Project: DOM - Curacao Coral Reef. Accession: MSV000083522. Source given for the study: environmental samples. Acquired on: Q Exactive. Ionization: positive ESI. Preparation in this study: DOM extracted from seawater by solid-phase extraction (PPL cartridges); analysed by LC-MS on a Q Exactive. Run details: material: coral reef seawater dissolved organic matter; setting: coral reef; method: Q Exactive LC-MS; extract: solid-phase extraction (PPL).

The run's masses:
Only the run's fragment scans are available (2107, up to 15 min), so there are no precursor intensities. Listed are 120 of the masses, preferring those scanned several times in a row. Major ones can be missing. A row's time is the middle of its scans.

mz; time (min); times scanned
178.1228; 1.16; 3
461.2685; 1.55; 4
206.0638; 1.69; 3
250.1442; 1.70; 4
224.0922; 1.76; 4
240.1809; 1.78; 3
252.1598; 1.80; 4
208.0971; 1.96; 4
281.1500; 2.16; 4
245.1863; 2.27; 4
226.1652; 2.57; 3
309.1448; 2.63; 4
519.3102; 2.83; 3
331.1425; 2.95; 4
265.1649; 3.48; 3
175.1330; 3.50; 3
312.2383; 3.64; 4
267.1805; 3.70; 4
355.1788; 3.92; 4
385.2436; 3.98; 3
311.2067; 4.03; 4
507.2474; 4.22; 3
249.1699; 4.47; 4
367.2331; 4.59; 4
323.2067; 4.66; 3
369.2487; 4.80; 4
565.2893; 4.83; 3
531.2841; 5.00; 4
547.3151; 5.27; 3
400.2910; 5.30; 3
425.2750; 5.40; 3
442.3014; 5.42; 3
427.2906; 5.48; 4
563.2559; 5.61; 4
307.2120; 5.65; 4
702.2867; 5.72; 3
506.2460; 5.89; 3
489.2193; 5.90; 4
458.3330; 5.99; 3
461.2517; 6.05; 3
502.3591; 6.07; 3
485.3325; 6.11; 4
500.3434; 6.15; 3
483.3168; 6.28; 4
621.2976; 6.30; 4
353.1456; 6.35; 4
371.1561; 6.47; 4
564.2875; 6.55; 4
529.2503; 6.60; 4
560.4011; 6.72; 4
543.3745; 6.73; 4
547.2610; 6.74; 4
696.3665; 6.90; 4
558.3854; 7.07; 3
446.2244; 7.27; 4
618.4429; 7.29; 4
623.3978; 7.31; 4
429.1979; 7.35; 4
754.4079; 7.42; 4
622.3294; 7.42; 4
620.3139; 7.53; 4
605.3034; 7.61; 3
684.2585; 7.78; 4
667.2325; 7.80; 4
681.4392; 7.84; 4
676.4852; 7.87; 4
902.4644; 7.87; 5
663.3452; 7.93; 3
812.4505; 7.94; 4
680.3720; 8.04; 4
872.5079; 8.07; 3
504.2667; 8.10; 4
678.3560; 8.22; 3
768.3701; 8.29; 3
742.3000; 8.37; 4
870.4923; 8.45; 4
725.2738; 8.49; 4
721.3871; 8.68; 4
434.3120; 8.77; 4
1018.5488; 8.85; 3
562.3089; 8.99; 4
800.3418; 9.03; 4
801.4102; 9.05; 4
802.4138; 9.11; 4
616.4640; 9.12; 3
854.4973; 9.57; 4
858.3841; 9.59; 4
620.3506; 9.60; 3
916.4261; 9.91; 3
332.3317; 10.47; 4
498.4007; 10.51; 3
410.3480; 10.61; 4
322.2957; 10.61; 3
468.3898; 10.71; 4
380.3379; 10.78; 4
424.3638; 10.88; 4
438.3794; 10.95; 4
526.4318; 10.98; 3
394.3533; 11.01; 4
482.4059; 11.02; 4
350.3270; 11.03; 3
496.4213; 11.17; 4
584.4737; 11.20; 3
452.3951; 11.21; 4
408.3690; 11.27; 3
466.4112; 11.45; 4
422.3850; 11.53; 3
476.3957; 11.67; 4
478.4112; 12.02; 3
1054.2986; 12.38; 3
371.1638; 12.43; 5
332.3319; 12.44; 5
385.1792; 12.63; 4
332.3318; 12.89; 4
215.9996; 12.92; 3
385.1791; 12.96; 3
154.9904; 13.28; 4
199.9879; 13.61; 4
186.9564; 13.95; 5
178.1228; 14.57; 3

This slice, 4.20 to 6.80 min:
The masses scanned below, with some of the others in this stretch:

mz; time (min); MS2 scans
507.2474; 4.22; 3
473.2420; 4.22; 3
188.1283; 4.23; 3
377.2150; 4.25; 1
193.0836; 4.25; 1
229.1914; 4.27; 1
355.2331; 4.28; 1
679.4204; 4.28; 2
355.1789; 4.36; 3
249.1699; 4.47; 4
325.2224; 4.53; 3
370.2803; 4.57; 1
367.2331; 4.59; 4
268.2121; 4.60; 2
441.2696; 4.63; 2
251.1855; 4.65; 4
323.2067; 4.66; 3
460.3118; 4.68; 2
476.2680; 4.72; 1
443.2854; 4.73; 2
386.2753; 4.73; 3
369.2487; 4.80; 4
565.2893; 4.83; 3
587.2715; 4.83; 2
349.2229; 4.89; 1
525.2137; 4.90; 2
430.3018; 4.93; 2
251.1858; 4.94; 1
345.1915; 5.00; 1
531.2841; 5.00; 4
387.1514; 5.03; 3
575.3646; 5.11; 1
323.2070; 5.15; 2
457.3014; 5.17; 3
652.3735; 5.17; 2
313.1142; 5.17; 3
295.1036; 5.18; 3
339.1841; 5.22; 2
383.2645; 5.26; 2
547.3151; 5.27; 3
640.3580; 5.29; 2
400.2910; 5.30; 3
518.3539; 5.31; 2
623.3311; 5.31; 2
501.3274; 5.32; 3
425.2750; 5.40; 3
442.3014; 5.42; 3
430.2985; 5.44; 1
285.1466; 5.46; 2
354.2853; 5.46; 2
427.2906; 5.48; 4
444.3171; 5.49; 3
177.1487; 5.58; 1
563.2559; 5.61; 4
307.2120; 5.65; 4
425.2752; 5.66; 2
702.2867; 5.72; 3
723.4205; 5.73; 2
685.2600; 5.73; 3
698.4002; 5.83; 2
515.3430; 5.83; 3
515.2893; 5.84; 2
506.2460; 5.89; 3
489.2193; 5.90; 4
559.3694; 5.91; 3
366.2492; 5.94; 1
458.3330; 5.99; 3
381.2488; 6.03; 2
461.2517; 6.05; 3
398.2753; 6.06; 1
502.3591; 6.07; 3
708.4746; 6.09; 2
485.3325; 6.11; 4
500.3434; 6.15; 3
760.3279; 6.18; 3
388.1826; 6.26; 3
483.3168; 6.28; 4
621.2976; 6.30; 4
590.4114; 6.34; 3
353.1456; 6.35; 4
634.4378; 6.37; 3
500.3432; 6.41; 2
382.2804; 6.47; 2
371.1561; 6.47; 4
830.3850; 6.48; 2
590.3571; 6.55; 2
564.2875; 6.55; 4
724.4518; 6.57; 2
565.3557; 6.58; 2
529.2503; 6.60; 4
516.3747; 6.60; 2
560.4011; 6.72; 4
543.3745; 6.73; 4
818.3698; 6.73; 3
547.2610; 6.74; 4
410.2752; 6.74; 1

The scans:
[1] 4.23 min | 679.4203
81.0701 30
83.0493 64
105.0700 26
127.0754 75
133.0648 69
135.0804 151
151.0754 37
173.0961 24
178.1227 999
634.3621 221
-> Neutral losses: C2H7N to 634.3621. By mass alone: 135.0804 C9H11O+, 127.0754 C7H11O2+, 83.0493 C5H7O+.

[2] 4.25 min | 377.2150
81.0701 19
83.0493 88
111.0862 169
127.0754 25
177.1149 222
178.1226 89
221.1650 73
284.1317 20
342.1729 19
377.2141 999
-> The ion is C16H34NaO8+. Another ion of the same compound would help confirm this.

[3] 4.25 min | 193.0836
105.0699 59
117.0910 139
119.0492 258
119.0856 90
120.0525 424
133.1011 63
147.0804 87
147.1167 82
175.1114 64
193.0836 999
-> Tentative composition C9H14NaO3+. This scan alone may not settle the call.

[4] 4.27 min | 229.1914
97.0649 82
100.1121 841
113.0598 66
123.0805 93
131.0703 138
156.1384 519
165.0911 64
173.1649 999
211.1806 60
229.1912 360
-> Tentatively N-[6-(propanoylamino)hexyl]propanamide, CCC(=O)NCCCCCCNC(=O)CC (C12H24N2O2, [M+H]+). Likely class: Carboxylic acids and derivatives.
Structure candidates for C12H24N2O2 [M+H]+, most likely first:
- 0.53 N-[6-(propanoylamino)hexyl]propanamide, CCC(=O)NCCCCCCNC(=O)CC
- 0.47 other

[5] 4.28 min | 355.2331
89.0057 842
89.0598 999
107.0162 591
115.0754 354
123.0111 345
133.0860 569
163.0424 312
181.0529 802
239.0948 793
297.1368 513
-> Tentative composition C16H35O8+.

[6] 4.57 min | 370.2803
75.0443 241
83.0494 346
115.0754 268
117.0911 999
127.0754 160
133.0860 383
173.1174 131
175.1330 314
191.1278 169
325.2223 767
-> C17H40NO7+; most likely C17H36O7 as [M+NH4]+. No structure assigned.

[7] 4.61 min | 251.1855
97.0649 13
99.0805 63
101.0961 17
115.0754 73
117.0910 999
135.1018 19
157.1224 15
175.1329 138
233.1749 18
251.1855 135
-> The ion is C12H27O5+. Likely class: Organooxygen compounds.

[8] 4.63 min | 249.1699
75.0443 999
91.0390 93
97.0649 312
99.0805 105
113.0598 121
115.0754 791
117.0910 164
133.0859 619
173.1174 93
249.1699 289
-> The ion is C12H25O5+.

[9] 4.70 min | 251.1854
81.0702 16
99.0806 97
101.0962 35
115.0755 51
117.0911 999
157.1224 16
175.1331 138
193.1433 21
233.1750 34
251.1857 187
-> The ion is C12H27O5+. Likely class: Organooxygen compounds.

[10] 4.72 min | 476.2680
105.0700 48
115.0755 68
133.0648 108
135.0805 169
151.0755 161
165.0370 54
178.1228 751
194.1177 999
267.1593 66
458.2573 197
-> Formula only (level 4): C23H41NO7S, [M+H]+.

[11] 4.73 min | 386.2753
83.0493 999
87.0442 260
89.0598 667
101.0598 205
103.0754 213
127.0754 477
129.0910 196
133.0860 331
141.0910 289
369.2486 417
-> C17H40NO8+; most likely C17H36O8 as [M+NH4]+. No structure assigned.
Structure candidates for C17H36O8 [M+NH4]+, most likely first:
- 0.06 OCCCOCC(COCCCO)(COCCCO)COCCCO
- 0.04 pentaerythritol propoxylate (5/4 PO/OH), CC(O)COCC(COCC(C)O)(COCC(C)O)COCC(C)O
- 0.90 other

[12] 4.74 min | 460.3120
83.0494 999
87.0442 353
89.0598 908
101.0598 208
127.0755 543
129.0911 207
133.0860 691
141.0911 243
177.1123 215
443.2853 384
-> C20H46NO10+; most likely C20H42O10 as [M+NH4]+. No structure assigned.
Structure candidates for C20H42O10 [M+NH4]+, most likely first:
- 0.10 CC(O)COCC(COCCOCCOCCO)(COCC(C)O)COCC(C)O (in silico)
- 0.04 1,2,3,4,5-pentakis(2-methoxyethoxy)pentane, COCCOCC(OCCOC)C(OCCOC)C(COCCOC)OCCOC
- 0.86 other

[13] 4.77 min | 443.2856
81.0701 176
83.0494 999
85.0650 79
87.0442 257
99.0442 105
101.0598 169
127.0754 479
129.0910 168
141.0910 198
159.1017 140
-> Elutes with scan 12, and together they fit one molecule, C20H42O10, as [M+NH4]+ there and [M+H]+ here. The ion is then C20H43O10+.

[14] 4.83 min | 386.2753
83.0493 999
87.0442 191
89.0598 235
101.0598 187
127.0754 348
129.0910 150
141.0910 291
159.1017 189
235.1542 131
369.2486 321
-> C17H40NO8+; most likely C17H36O8 as [M+NH4]+. No structure assigned.
Structure candidates for C17H36O8 [M+NH4]+, most likely first:
- 0.18 pentaerythritol propoxylate (5/4 PO/OH), CC(O)COCC(COCC(C)O)(COCC(C)O)COCC(C)O
- 0.15 OCCCOCC(COCCCO)(COCCCO)COCCCO
- 0.67 other

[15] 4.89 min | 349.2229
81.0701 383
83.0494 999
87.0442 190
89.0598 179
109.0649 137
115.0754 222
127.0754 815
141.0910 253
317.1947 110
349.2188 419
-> The ion is C17H33O7+.

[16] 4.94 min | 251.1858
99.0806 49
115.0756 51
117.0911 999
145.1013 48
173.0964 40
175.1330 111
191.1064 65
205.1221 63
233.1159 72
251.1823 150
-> C12H27O5+; most likely C12H26O5 as [M+H]+. No structure assigned. Likely class: Organooxygen compounds.

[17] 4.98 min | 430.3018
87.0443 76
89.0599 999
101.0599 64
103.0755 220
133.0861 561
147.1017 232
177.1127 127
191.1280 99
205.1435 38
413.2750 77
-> C19H44NO9+; most likely C19H40O9 as [M+NH4]+. No structure assigned. Likely class: Organooxygen compounds.

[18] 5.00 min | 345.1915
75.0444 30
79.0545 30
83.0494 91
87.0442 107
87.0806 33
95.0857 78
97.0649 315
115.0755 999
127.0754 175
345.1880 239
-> The ion is C17H29O7+.
Structure candidates for C17H28O7 [M+H]+, most likely first:
- 0.13 C=CCOCC(COCC1CO1)(COCC1CO1)COCC1CO1
- 0.05 C=CCOCCOCC1OC2OC(C)(C)OC2C2OC(C)(C)OC12
- 0.82 other

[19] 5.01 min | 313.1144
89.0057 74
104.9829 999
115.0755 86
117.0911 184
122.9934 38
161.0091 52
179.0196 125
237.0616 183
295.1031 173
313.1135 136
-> C12H25O5S2+; most likely C12H24O5S2 as [M+H]+. No structure assigned.

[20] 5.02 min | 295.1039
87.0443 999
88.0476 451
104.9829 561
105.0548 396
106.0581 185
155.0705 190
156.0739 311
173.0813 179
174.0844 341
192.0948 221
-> Appears at about the same time as scan 19, and the two masses fit one molecule, C12H24O5S2, as [M+H]+ there and [M+H-H2O]+ here. The ion is then C12H23O4S2+.

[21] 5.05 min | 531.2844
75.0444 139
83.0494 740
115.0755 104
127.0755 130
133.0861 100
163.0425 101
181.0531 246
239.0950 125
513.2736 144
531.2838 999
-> Level 4: C23H46O11S | [M+H]+.

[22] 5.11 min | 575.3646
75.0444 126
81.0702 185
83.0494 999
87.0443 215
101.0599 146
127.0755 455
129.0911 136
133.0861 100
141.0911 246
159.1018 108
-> The ion is C26H55O13+. Another ion of the same compound would help confirm this.

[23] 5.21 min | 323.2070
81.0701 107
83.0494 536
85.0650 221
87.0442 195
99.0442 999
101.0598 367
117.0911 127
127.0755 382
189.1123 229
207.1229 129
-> The ion is C15H31O7+.

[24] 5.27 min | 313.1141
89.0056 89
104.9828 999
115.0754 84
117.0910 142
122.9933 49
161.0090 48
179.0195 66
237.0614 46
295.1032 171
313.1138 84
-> C12H25O5S2+; most likely C12H24O5S2 as [M+H]+. No structure assigned.

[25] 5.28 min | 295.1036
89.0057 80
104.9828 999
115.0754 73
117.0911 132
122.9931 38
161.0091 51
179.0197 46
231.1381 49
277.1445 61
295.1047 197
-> This mass peaks at the same time as that of scan 19, and the two masses fit one molecule, C12H24O5S2, as [M+H]+ there and [M+H-H2O]+ here. That would make the ion C12H23O4S2+.

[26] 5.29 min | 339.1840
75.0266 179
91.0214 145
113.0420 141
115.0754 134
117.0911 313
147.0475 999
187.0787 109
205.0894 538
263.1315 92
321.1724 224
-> Tentative composition C15H31O6S+. Another ion of the same compound would help confirm this.

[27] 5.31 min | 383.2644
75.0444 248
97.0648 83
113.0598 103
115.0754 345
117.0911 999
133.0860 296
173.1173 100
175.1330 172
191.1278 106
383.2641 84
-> C18H39O8+; most likely C18H38O8 as [M+H]+. No structure assigned. Likely class: Organooxygen compounds.

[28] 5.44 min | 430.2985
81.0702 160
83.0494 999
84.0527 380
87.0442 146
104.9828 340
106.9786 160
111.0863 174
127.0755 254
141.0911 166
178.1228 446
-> By mass alone: 141.0911 C8H13O2+, 127.0755 C7H11O2+, 87.0442 C4H7O2+, 83.0494 C5H7O+, 81.0702 C6H9+.

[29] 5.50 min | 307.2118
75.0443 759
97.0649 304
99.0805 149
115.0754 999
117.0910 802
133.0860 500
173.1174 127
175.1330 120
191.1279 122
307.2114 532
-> The ion is C15H31O6+.

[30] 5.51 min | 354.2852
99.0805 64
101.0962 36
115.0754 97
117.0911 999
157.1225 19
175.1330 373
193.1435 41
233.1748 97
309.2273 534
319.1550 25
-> C17H40NO6+; most likely C17H36O6 as [M+NH4]+. No structure assigned. Likely class: Organooxygen compounds.
Structure candidates for C17H36O6 [M+NH4]+, most likely first:
- 0.43 CCOCC(C)OCC(C)OCC(C)OCC(C)OCC(C)O
- 0.11 CCOC(C)COC(C)COC(C)COC(C)COC(C)CO
- 0.03 CCOCCCOCCCOCCCOCCCOCCCO (in silico)
- 0.43 other

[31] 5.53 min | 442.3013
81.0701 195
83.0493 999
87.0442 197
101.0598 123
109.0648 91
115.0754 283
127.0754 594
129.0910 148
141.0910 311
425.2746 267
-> C20H44NO9+; most likely C20H40O9 as [M+NH4]+. No structure assigned.

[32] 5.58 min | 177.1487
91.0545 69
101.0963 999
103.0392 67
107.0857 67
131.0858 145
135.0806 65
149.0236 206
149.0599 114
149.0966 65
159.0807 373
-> C9H21O3+; most likely C9H20O3 as [M+H]+. No structure assigned. Likely class: Organooxygen compounds.
Structure candidates for C9H20O3 [M+H]+, most likely first:
- 0.13 1-(1-propoxypropan-2-yloxy)propan-2-ol, CCCOCC(C)OCC(C)O
- 0.87 other

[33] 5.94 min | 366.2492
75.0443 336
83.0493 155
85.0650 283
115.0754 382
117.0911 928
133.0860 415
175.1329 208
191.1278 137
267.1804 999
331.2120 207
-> C17H36NO7+; most likely C17H32O7 as [M+NH4]+. No structure assigned.

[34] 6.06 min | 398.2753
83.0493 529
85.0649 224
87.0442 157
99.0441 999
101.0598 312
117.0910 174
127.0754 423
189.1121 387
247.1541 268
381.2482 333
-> C18H40NO8+; most likely C18H36O8 as [M+NH4]+. No structure assigned.

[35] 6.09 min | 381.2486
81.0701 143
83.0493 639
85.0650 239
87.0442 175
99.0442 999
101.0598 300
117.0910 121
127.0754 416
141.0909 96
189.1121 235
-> Elutes with scan 34, and the two masses fit one molecule, C18H36O8, as [M+NH4]+ there and [M+H]+ here. The ion is then C18H37O8+.

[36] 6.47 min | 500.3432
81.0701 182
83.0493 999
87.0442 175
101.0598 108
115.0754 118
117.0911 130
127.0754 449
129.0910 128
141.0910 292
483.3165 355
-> C23H50NO10+; most likely C23H46O10 as [M+NH4]+. No structure assigned.

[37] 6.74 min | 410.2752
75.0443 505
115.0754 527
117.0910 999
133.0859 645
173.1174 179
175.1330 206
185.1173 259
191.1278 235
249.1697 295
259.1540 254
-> C19H40NO8+; most likely C19H36O8 as [M+NH4]+. No structure assigned.

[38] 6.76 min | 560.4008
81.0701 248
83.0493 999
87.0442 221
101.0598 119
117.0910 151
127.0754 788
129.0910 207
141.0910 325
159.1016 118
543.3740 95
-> C26H58NO11+; most likely C26H54O11 as [M+NH4]+. No structure assigned.

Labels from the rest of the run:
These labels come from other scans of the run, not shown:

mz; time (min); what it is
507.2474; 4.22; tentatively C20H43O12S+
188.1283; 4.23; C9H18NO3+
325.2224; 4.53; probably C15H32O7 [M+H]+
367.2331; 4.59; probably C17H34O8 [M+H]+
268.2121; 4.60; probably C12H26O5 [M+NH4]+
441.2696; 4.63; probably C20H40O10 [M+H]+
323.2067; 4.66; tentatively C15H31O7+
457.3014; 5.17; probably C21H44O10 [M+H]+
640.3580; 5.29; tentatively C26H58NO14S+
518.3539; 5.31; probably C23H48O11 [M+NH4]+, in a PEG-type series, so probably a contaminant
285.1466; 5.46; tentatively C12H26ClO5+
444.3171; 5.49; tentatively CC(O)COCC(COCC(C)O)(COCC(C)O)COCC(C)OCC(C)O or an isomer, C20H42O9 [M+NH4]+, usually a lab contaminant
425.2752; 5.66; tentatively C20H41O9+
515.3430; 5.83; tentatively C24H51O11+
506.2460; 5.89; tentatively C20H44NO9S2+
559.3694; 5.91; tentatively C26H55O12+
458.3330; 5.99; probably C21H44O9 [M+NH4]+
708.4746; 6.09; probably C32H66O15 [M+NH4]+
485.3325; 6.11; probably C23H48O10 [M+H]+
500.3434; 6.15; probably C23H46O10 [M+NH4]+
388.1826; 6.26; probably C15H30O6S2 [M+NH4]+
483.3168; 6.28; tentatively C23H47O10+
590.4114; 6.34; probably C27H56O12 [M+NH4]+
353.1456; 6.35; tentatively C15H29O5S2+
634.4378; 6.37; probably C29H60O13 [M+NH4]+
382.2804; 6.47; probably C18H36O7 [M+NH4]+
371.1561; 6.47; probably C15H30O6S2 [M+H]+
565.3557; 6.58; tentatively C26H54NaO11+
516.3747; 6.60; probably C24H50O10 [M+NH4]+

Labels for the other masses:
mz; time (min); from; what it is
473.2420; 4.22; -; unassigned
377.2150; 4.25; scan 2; probably C16H34NaO8+
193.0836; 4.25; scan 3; tentatively C9H14NaO3+
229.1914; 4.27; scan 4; tentatively N-[6-(propanoylamino)hexyl]propanamide, C12H24N2O2 [M+H]+
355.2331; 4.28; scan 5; tentatively C16H35O8+, in a PEG-type series, so probably a contaminant
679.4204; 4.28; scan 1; unassigned
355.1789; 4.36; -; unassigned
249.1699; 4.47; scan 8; C12H25O5+
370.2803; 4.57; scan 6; probably C17H36O7 [M+NH4]+
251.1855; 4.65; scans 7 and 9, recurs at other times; C12H27O5+ (perhaps background, or a peak's tail)
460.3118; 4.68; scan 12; probably C20H42O10 [M+NH4]+, in a PEG-type series, so probably a contaminant
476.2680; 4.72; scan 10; probably C23H41NO7S [M+H]+
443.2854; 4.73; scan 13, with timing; probably [M+H]+ of the molecule that gives 460.3118 (C20H42O10), in a PEG-type series, so probably a contaminant
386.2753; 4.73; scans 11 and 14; probably C17H36O8 [M+NH4]+, in a PEG-type series, so probably a contaminant
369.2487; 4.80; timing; probably [M+H]+ of the molecule that gives 386.2753 (C17H36O8), in a PEG-type series, so probably a contaminant
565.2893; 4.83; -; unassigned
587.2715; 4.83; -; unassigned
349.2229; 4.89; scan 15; C17H33O7+
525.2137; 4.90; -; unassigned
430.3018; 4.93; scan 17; probably C19H40O9 [M+NH4]+, in a PEG-type series, so probably a contaminant
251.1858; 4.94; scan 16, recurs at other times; probably C12H26O5 [M+H]+ (perhaps background, or a peak's tail)
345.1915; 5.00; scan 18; C17H29O7+
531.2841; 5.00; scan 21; probably C23H46O11S [M+H]+
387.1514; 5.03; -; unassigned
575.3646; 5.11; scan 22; probably C26H55O13+
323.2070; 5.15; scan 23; C15H31O7+
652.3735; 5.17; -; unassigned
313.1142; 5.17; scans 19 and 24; probably C12H24O5S2 [M+H]+
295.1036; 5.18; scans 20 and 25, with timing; probably [M+H-H2O]+ of the molecule that gives 313.1142 (C12H24O5S2)
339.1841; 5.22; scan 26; tentatively C15H31O6S+
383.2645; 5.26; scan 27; probably C18H38O8 [M+H]+
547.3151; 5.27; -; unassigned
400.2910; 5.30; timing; probably [M+NH4]+ of the molecule that gives 383.2645 (C18H38O8)
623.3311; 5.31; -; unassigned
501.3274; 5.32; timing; probably [M+H]+ of the molecule that gives 518.3539 (C23H48O11), in a PEG-type series, so probably a contaminant
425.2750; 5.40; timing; probably [M+H]+ of the molecule that gives 442.3014 (C20H40O9)
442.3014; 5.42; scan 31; probably C20H40O9 [M+NH4]+
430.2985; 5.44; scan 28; unassigned
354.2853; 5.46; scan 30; probably C17H36O6 [M+NH4]+
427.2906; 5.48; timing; probably [M+H]+ of the molecule that gives 444.3171 (tentatively CC(O)COCC(COCC(C)O)(COCC(C)O)COCC(C)OCC(C)O or an isomer), usually a lab contaminant
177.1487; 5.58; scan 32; probably C9H20O3 [M+H]+
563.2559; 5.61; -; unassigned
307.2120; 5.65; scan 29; C15H31O6+
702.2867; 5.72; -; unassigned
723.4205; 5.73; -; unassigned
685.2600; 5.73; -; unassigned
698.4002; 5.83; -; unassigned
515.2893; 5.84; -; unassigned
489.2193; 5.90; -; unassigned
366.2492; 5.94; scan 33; probably C17H32O7 [M+NH4]+
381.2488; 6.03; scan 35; probably C18H36O8 [M+H]+
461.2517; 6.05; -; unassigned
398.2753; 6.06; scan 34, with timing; probably [M+NH4]+ of the molecule that gives 381.2488 (C18H36O8)
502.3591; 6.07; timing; probably [M+NH4]+ of the molecule that gives 485.3325 (C23H48O10)
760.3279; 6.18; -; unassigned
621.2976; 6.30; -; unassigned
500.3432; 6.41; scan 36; probably C23H46O10 [M+NH4]+
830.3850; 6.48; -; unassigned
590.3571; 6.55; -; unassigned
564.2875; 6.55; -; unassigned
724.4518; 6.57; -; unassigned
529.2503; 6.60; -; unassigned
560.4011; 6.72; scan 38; probably C26H54O11 [M+NH4]+
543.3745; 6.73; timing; probably [M+H]+ of the molecule that gives 560.4011 (C26H54O11)
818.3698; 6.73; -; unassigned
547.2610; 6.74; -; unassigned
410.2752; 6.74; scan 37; probably C19H36O8 [M+NH4]+

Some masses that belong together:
- At 4.68 min, 2 masses probably come from one molecule, C20H42O10, in a PEG-type series, so probably a contaminant: 460.3118 [M+NH4]+ and 443.2854 [M+H]+.
- At 4.73 min, 2 masses probably come from one molecule, C17H36O8, in a PEG-type series, so probably a contaminant: 386.2753 [M+NH4]+ and 369.2487 [M+H]+.
- At 5.17 min, 2 masses probably come from one molecule, C12H24O5S2: 313.1142 [M+H]+ and 295.1036 [M+H-H2O]+.
- At 5.26 min, 2 masses probably come from one molecule, C18H38O8: 383.2645 [M+H]+ and 400.2910 [M+NH4]+.
- At 5.31 min, 2 masses probably come from one molecule, C23H48O11, in a PEG-type series, so probably a contaminant: 518.3539 [M+NH4]+ and 501.3274 [M+H]+.
- At 5.42 min, 2 masses probably come from one molecule, C20H40O9: 442.3014 [M+NH4]+ and 425.2750 [M+H]+.
- At 5.49 min, 2 masses probably come from one molecule, tentatively CC(O)COCC(COCC(C)O)(COCC(C)O)COCC(C)OCC(C)O or an isomer (C20H42O9), usually a lab contaminant: 444.3171 [M+NH4]+ and 427.2906 [M+H]+.
- At 6.03 min, 2 masses probably come from one molecule, C18H36O8: 381.2488 [M+H]+ and 398.2753 [M+NH4]+.
- At 6.11 min, 2 masses probably come from one molecule, C23H48O10: 485.3325 [M+H]+ and 502.3591 [M+NH4]+.
- At 6.72 min, 2 masses probably come from one molecule, C26H54O11: 560.4011 [M+NH4]+ and 543.3745 [M+H]+.